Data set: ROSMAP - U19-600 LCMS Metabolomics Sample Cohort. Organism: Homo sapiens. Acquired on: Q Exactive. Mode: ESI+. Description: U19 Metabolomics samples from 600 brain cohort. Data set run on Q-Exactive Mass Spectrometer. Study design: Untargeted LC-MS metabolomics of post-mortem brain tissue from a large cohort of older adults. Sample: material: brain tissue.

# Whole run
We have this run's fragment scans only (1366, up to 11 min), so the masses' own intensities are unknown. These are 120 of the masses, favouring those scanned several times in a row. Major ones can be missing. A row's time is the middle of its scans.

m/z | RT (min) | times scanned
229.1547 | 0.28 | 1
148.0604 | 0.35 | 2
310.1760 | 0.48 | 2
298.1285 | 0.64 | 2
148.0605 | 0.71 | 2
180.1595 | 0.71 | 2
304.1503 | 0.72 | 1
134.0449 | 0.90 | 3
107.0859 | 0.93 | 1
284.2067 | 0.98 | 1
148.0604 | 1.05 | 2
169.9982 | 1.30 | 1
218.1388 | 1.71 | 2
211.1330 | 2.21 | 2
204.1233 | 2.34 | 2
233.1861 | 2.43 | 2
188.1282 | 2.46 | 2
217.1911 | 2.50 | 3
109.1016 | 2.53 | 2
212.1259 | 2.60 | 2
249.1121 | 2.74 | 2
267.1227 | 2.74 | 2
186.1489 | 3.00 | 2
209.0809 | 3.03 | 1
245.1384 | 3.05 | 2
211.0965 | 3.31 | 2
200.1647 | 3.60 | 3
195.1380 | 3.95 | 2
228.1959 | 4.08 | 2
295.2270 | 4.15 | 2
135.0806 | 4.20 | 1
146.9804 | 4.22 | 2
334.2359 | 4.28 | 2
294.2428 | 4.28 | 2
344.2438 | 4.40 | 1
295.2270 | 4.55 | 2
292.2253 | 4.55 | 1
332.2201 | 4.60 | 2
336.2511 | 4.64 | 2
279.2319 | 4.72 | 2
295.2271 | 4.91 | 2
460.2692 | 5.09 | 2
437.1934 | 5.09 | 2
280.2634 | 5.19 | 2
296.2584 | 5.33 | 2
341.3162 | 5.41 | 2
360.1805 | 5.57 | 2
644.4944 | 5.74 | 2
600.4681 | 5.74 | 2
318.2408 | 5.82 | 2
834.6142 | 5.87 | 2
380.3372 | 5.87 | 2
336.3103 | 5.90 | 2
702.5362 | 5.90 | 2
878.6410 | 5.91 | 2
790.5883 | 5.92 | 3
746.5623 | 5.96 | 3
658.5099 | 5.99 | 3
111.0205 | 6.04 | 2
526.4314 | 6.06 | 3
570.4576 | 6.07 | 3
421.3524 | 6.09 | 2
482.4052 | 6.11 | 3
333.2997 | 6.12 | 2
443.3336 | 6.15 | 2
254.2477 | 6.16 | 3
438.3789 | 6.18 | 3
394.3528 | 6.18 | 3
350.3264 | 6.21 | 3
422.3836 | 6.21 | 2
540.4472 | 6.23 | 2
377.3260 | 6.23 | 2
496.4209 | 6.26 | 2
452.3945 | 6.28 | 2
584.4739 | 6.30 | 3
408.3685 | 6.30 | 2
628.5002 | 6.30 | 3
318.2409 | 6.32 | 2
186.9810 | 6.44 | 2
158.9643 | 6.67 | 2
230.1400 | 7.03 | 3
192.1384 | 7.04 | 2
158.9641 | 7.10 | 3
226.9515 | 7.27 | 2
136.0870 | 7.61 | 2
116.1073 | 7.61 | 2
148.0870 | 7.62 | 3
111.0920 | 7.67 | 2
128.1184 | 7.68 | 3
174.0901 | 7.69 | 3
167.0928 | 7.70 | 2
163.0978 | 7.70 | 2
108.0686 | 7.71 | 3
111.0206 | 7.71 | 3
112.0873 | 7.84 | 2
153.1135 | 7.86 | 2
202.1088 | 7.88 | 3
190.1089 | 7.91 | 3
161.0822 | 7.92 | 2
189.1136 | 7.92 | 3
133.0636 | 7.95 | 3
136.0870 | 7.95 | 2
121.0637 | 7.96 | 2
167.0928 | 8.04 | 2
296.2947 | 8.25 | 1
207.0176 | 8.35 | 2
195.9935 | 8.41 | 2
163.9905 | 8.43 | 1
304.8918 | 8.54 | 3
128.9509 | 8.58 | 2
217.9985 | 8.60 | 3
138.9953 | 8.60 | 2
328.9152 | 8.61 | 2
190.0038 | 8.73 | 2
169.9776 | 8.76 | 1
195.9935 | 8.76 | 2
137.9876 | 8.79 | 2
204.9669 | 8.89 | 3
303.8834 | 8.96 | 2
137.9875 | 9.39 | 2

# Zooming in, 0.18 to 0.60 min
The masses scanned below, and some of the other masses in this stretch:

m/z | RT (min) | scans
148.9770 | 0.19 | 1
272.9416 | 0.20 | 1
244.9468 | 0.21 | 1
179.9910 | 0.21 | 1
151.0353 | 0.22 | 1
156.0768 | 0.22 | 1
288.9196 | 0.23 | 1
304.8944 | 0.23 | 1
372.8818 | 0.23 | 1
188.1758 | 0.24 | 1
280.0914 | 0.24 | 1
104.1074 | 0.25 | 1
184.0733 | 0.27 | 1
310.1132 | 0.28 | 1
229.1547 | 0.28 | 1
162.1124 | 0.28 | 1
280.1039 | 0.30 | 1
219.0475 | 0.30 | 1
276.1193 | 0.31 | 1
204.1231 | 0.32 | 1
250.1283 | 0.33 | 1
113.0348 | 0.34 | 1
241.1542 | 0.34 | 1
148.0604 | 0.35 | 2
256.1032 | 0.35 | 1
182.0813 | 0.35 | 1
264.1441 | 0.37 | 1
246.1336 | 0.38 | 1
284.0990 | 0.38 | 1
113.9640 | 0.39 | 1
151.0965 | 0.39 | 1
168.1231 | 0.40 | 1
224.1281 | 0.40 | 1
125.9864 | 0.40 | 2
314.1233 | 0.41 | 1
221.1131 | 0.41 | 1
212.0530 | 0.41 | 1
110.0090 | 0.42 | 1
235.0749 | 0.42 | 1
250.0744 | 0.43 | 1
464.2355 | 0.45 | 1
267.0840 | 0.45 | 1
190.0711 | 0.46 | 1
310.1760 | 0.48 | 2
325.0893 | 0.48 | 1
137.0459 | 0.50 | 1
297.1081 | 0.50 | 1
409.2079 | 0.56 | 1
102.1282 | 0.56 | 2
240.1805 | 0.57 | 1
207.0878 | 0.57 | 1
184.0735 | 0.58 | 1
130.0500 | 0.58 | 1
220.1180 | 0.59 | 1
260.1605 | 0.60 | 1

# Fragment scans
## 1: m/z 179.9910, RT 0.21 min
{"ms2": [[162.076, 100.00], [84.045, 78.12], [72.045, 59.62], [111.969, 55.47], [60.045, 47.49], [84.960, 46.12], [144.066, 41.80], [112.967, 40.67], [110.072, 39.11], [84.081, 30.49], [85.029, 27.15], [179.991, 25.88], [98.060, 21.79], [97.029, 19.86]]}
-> Likely inorganic or metal-containing ion. This scan alone may not settle the call.

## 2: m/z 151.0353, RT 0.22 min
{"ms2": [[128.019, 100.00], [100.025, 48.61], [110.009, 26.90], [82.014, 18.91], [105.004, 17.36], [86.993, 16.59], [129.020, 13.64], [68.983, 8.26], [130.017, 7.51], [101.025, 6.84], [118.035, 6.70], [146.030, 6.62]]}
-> Probably not a sample metabolite as such: magnesium adduct ion, MgC5H7N2O2+.

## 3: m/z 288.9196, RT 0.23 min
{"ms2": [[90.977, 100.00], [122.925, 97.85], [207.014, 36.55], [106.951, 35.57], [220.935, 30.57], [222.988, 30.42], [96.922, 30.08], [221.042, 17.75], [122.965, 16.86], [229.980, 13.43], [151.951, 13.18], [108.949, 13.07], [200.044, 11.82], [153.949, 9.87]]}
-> Likely inorganic or metal-containing ion.

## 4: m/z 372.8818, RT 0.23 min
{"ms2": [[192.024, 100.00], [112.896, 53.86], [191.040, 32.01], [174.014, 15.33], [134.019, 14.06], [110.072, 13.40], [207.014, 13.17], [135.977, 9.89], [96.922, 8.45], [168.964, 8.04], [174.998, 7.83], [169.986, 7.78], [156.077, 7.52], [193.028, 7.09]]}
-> Fragments with one fitting formula: 156.077 C6H10N3O2+, 110.072 C5H8N3+. No confident formula. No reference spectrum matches.

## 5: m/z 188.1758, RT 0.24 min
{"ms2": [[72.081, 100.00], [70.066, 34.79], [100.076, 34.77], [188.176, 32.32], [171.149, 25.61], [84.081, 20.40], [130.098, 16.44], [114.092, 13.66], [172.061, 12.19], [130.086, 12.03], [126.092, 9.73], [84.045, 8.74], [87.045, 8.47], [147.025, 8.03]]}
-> [M+H]+ of C9H21N3O, probably N1-Acetylspermidine, CC(=O)NCCCNCCCCN. Class: Carboximidic acids and derivatives.
Annotated peaks:
- 188.176: C9H22N3O+ (precursor)
- 171.149: C9H19N2O+ loss of NH3
- 130.098: C5H12N3O+ loss of C4H10
- 114.092: C6H12NO+ loss of C3H10N2
- 100.076: C5H10NO+ from *CCCNC(C)=O
- 84.081: C5H10N+ loss of C4H12N2O
- 84.045: C4H6NO+
- 72.081: C4H10N+ from *CCCCN
- 70.066: C4H8N+ loss of C5H14N2O
Ranked candidates for C9H21N3O [M+H]+:
- N1-Acetylspermidine, CC(=O)NCCCNCCCCN (75%)
- N8-Acetylspermidine, CC(=O)NCCCCNCCCN (3%)
- none of these (22%)

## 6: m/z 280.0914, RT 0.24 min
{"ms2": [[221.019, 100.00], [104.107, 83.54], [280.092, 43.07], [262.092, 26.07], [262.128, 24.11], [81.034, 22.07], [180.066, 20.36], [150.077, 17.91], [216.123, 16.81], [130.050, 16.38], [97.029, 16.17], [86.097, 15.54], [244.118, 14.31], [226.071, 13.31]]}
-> Tentatively Glycero-3-phosphocholine, C[N+](C)(C)CCOP(=O)([O-])OCC(O)CO (C8H20NO6P, [M+Na]+).
Annotated peaks:
- 280.092: C8H20NNaO6P+ (precursor)
- 221.019: C5H11NaO6P+ loss of C3H9N
- 130.050: C5H8NO3+
- 104.107: C5H14NO+ loss of C3H6NaO5P
- 97.029: C5H5O2+
- 86.097: C5H12N+ loss of C3H8NaO6P
- 81.034: C5H5O+
Ranked candidates for C8H20NO6P [M+Na]+:
- Glycero-3-phosphocholine, C[N+](C)(C)CCOP(=O)([O-])OCC(O)CO (59%)
- none of these (41%)

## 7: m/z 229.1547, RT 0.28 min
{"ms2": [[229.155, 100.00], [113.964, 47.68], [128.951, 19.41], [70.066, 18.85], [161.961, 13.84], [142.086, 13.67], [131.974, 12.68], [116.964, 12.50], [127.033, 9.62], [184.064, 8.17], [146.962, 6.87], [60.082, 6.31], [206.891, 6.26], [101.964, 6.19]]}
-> Ion formula probably C11H21N2O3+. This scan alone may not settle the call.

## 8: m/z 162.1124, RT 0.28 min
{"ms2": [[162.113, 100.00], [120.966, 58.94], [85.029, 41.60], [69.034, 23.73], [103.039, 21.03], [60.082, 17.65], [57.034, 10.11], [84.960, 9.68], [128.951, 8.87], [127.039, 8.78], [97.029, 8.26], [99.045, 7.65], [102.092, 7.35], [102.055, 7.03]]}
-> Composition C7H16NO3+; not identified further.
Annotated peaks:
- 162.113: C7H16NO3+ (precursor)
- 103.039: C4H7O3+ loss of C3H9N
- 102.092: C5H12NO+ loss of C2H4O2
- 102.055: C4H8NO2+ loss of C3H8O
- 99.045: C5H7O2+
- 85.029: C4H5O2+
- 69.034: C4H5O+
- 60.082: C3H10N+ loss of C4H6O3
- 57.034: C3H5O+ loss of C4H11NO2

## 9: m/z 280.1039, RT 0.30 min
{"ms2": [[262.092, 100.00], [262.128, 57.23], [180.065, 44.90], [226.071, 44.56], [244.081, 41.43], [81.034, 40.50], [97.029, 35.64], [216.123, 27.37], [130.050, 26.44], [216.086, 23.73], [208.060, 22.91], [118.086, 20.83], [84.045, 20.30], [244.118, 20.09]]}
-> Fragments with one fitting formula: 130.050 C5H8NO3+, 118.086 C5H12NO2+, 97.029 C5H5O2+, 84.045 C4H6NO+, 81.034 C5H5O+. No confident formula. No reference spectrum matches.

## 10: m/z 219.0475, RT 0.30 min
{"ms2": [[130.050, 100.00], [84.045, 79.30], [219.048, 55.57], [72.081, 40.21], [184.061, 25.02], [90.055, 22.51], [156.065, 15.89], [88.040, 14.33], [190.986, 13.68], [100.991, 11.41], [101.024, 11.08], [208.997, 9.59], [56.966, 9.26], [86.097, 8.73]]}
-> Fragments with one fitting formula: 88.040 C3H6NO2+, 84.045 C4H6NO+. No confident formula. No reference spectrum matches.

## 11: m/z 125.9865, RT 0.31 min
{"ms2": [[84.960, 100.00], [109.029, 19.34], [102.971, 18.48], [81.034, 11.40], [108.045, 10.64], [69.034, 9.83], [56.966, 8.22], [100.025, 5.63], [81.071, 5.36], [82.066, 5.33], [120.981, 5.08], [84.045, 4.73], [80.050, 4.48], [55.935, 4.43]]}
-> Probably not a sample metabolite as such: calcium adduct ion, CaC3H4NO2+.

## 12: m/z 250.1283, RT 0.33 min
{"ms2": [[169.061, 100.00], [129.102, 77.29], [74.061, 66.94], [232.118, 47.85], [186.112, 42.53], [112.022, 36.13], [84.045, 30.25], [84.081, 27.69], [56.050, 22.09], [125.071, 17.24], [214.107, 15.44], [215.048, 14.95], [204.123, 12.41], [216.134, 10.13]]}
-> Ion formula probably C10H20NO6+.
Annotated peaks:
- 232.118: C10H18NO5+ loss of H2O
- 214.107: C10H16NO4+ loss of 2 H2O
- 204.123: C9H18NO4+ loss of CH2O2
- 186.112: C9H16NO3+ loss of CH2O2 + H2O
- 84.081: C5H10N+ loss of C5H10O6
- 84.045: C4H6NO+ loss of C6H14O5
- 74.061: C3H8NO+ loss of C7H12O5
- 56.050: C3H6N+ loss of C7H14O6
Ranked candidates for C10H19NO6 [M+H]+:
- Conagenin, CC(O)C(C)C(O)C(=O)NC(C)(CO)C(=O)O (10%)
- CC(C)C(NC(=O)CC(O)C(O)CO)C(=O)O (in silico) (5%)
- none of these (85%)

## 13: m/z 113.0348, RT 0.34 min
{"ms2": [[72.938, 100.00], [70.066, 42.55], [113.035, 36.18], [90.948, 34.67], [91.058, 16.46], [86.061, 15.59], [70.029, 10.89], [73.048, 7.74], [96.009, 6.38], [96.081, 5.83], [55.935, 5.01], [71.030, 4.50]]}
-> Ion formula probably C4H5N2O2+. Some main peaks are unassigned, so the spectrum may be mixed.

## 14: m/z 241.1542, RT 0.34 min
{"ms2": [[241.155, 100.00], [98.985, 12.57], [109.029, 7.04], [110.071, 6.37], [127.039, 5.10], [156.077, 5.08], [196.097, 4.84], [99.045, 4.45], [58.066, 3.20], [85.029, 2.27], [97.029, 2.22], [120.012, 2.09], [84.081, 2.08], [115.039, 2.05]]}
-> Ion formula probably C12H21N2O3+. This scan alone may not settle the call.
Annotated peaks:
- 241.155: C12H21N2O3+ (precursor)
- 196.097: C10H14NO3+ loss of C2H7N
- 127.039: C6H7O3+ loss of C6H14N2
- 115.039: C5H7O3+ loss of C7H14N2
- 109.029: C6H5O2+ loss of C6H16N2O
- 99.045: C5H7O2+ loss of C7H14N2O
- 97.029: C5H5O2+ loss of C7H16N2O
- 85.029: C4H5O2+ loss of C8H16N2O
- 84.081: C5H10N+ loss of C7H11NO3
- 58.066: C3H8N+ loss of C9H13NO3

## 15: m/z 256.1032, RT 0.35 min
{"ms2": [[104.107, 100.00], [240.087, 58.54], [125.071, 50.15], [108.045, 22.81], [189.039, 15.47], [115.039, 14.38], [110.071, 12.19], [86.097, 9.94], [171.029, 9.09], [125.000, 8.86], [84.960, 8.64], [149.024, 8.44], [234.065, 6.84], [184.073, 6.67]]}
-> Composition C8H18NO8+; not identified further. This scan alone may not settle the call.
Annotated peaks:
- 189.039: C7H9O6+
- 171.029: C7H7O5+
- 115.039: C5H7O3+

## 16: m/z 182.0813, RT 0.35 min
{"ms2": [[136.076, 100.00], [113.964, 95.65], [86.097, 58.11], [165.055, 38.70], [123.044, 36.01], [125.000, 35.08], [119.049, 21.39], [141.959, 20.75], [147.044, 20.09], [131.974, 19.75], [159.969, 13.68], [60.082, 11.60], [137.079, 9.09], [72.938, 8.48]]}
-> [M+H]+ of C9H11NO3, probably Tyrosine, NC(Cc1ccc(O)cc1)C(=O)O.

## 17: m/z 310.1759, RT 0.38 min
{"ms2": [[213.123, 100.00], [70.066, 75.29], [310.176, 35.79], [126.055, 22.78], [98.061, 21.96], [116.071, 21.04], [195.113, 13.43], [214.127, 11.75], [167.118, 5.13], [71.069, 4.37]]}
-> [M+H]+ of C15H23N3O4; probably Pro-Pro-Pro, O=C(O)C1CCCN1C(=O)C1CCCN1C(=O)C1CCCN1 or a near isomer. Class: Polypeptides.
Annotated peaks:
- 310.176: C15H24N3O4+ (precursor)
- 213.123: C10H17N2O3+ loss of C5H7NO
- 195.113: C10H15N2O2+ loss of C5H9NO2
- 167.118: C9H15N2O+ loss of C6H9NO3
- 126.055: C6H8NO2+ loss of C9H16N2O2
- 116.071: C5H10NO2+ loss of C10H14N2O2
- 98.061: C5H8NO+
- 70.066: C4H8N+

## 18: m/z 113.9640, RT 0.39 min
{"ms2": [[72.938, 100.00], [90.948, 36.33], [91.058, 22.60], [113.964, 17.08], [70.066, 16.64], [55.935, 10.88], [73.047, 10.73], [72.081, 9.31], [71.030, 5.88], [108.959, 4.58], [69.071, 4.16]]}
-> Probably not a sample metabolite as such: iron adduct ion, FeC2H4NO+.

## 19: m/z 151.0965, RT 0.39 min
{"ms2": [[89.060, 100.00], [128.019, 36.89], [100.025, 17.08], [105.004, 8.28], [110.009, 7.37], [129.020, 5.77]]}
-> [M+H]+ of C6H14O4, probably Triethylene glycol, OCCOCCOCCO. Class: Organooxygen compounds.
Annotated peaks:
- 89.060: C4H9O2+ from *CCOCCO
Ranked candidates for C6H14O4 [M+H]+:
- Triethylene glycol, OCCOCCOCCO (79%)
- none of these (21%)

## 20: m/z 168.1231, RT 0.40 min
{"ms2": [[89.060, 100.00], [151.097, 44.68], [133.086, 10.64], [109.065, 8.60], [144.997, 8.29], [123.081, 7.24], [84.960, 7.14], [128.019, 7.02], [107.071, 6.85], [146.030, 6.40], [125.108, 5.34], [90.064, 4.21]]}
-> Comes out with scan 19, and the two masses fit one molecule, C6H14O4, as [M+H]+ there and [M+NH4]+ here. [M+NH4]+ of C6H14O4, probably Triethylene glycol, OCCOCCOCCO. Class: Organooxygen compounds.
Annotated peaks:
- 151.097: C6H15O4+ loss of NH3
- 133.086: C6H13O3+ loss of H2O + NH3
- 107.071: C4H11O3+ from *OCCOCCO
- 89.060: C4H9O2+ from *CCOCCO
Ranked candidates for C6H14O4 [M+NH4]+:
- Triethylene glycol, OCCOCCOCCO (79%)
- none of these (21%)

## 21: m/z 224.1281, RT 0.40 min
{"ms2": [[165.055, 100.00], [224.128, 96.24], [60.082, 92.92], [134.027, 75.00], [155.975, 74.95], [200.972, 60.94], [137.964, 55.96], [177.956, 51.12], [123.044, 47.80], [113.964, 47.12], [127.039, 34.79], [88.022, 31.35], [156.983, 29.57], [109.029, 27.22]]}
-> Ion formula probably C12H18NO3+. Some main peaks are unassigned, so the spectrum may be mixed.

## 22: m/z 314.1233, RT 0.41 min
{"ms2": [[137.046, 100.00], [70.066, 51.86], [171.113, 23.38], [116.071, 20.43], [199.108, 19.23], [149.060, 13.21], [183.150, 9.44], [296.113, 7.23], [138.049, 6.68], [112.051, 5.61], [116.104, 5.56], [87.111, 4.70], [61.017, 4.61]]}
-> Ion C14H20NO7+, likely [M+H]+ of C14H19NO7; structure open. This scan alone may not settle the call.
Annotated peaks:
- 296.113: C14H18NO6+ loss of H2O
- 149.060: C9H9O2+ loss of C5H11NO5
- 137.046: C4H9O5+ loss of C10H11NO2
- 116.071: C5H10NO2+ loss of C9H10O5
- 70.066: C4H8N+

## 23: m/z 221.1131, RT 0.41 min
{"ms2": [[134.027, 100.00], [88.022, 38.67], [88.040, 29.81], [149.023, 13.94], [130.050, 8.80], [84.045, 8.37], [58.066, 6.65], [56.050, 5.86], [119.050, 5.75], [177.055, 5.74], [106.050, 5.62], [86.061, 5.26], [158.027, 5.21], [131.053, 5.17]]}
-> Ion formula probably C8H17N2O5+. This scan alone may not settle the call. Some main peaks are unassigned, so the spectrum may be mixed.

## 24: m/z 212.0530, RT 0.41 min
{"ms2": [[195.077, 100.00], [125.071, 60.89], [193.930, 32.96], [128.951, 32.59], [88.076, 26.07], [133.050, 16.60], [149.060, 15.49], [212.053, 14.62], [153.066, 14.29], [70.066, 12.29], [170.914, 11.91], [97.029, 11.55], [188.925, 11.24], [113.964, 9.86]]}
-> Ion formula probably C7H11NNaO5+. This scan alone may not settle the call. Some main peaks are unassigned, so the spectrum may be mixed.

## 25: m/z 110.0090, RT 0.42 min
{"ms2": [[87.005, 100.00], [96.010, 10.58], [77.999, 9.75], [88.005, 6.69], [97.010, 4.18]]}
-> Probably not a sample metabolite as such: magnesium adduct ion, MgC3H4NO2+.

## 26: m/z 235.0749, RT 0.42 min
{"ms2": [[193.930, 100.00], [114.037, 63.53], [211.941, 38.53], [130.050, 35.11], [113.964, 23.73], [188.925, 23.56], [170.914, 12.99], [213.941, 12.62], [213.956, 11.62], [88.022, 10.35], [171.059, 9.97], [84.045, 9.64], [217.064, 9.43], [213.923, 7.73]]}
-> Composition C8H15N2O4S+; not identified further. This scan alone may not settle the call. Some main peaks are unassigned, so the spectrum may be mixed.

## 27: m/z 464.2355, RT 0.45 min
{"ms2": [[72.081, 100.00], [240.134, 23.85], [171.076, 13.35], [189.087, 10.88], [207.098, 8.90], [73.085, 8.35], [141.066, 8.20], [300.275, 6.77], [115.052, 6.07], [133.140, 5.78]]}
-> Ion C18H34N5O9+, likely [M+H]+ of C18H33N5O9; structure open.
Annotated peaks:
- 207.098: C7H15N2O5+
- 189.087: C7H13N2O4+
- 171.076: C7H11N2O3+
- 141.066: C6H9N2O2+
- 72.081: C4H10N+

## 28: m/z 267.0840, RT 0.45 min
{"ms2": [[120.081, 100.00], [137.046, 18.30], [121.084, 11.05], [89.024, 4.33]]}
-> Fragments with one fitting formula: 137.046 C5H5N4O+, 120.081 C8H10N+. Ranked ion formulas (unconfirmed): C9H11N6O4+ 0.12. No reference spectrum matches.

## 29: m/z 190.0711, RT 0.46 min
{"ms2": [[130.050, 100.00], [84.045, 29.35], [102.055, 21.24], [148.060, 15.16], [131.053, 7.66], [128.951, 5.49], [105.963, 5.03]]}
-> C7H11NO5, seen as [M+H]+. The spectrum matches N-acetyl-dl-glutamic acid, CC(=O)NC(CCC(=O)O)C(=O)O (MSI level 2). Belongs to Organic acids and derivatives > Carboxylic acids and derivatives.
Annotated peaks:
- 148.060: C5H10NO4+ loss of C2H2O
- 130.050: C5H8NO3+ from *CC(NC(C)=O)C(=O)O
- 102.055: C4H8NO2+ loss of C3H4O3
- 84.045: C4H6NO+ loss of C3H6O4

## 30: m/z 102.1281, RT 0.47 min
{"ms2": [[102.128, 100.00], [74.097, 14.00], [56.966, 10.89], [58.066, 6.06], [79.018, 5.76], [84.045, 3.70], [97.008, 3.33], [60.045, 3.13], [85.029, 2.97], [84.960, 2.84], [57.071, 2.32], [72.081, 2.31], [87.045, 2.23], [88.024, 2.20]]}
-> Tentatively Triethylamine, CCN(CC)CC (C6H15N, [M+H]+).

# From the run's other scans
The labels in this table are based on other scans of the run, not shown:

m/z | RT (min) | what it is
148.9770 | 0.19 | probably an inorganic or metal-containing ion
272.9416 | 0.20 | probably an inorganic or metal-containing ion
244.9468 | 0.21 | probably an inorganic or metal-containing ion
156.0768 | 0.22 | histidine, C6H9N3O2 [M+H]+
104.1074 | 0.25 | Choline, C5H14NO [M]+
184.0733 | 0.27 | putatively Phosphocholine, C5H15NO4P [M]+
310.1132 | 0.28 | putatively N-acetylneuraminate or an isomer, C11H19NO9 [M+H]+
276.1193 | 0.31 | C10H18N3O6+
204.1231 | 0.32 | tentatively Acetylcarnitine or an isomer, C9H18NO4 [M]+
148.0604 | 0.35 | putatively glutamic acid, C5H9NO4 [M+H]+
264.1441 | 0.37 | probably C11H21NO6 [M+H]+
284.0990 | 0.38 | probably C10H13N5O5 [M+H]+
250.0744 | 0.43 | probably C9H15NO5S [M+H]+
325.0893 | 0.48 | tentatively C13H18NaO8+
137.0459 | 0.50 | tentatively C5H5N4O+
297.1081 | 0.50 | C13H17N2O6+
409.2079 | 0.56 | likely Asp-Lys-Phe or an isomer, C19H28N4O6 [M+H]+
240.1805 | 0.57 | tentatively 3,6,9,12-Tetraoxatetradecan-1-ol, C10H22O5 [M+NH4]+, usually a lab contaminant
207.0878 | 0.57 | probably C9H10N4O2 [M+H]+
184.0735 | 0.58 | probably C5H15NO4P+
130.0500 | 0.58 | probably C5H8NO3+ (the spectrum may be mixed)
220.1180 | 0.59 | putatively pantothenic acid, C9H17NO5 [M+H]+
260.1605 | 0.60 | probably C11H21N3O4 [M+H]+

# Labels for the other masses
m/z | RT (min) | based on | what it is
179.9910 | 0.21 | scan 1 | probably an inorganic or metal-containing ion
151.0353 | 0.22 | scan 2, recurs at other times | probably a magnesium adduct ion (perhaps background, or a peak's tail)
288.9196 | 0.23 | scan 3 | probably an inorganic or metal-containing ion
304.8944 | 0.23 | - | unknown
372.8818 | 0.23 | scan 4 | unknown
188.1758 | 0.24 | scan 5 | likely N1-Acetylspermidine, C9H21N3O [M+H]+
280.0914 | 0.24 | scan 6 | tentatively Glycero-3-phosphocholine, C8H20NO6P [M+Na]+
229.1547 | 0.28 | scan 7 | tentatively C11H21N2O3+
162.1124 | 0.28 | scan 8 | C7H16NO3+
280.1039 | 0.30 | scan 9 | unknown
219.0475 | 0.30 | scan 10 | unknown
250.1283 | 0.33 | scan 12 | tentatively C10H20NO6+
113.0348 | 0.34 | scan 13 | tentatively C4H5N2O2+ (the spectrum may be mixed)
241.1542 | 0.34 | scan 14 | tentatively C12H21N2O3+
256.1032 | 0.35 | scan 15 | probably C8H18NO8+
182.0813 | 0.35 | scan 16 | likely Tyrosine, C9H11NO3 [M+H]+
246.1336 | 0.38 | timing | probably [M+H-H2O]+ of the molecule that gives 264.1441 (C11H21NO6)
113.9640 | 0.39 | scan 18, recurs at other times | probably an iron adduct ion (perhaps background, or a peak's tail)
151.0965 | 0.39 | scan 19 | likely Triethylene glycol, C6H14O4 [M+H]+, usually a lab contaminant
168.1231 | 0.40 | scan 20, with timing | probably [M+NH4]+ of the molecule that gives 151.0965 (likely Triethylene glycol), usually a lab contaminant
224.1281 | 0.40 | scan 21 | tentatively C12H18NO3+ (the spectrum may be mixed)
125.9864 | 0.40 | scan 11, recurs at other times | probably a calcium adduct ion (perhaps background, or a peak's tail)
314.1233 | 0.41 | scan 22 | probably C14H19NO7 [M+H]+
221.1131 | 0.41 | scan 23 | tentatively C8H17N2O5+ (the spectrum may be mixed)
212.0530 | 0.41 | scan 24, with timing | probably [M+Na]+ of the molecule that gives 190.0711 (putatively N-acetyl-dl-glutamic acid)
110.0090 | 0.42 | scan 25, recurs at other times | probably a magnesium adduct ion (perhaps background, or a peak's tail)
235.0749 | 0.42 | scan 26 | probably C8H15N2O4S+ (the spectrum may be mixed)
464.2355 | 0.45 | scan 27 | probably C18H33N5O9 [M+H]+
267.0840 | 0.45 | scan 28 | unknown
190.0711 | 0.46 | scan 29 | putatively N-acetyl-dl-glutamic acid, C7H11NO5 [M+H]+
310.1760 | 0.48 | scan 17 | likely Pro-Pro-Pro or an isomer, C15H23N3O4 [M+H]+
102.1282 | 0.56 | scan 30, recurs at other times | tentatively Triethylamine, C6H15N [M+H]+, usually a lab contaminant (perhaps background, or a peak's tail)

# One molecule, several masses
- At 0.37 min, 2 masses probably come from one molecule, C11H21NO6: 264.1441 [M+H]+ and 246.1336 [M+H-H2O]+.
- At 0.39 min, 2 masses probably come from one molecule, likely Triethylene glycol (C6H14O4), usually a lab contaminant: 151.0965 [M+H]+ and 168.1231 [M+NH4]+.
- At 0.46 min, 2 masses probably come from one molecule, putatively N-acetyl-dl-glutamic acid (C7H11NO5): 190.0711 [M+H]+ and 212.0530 [M+Na]+.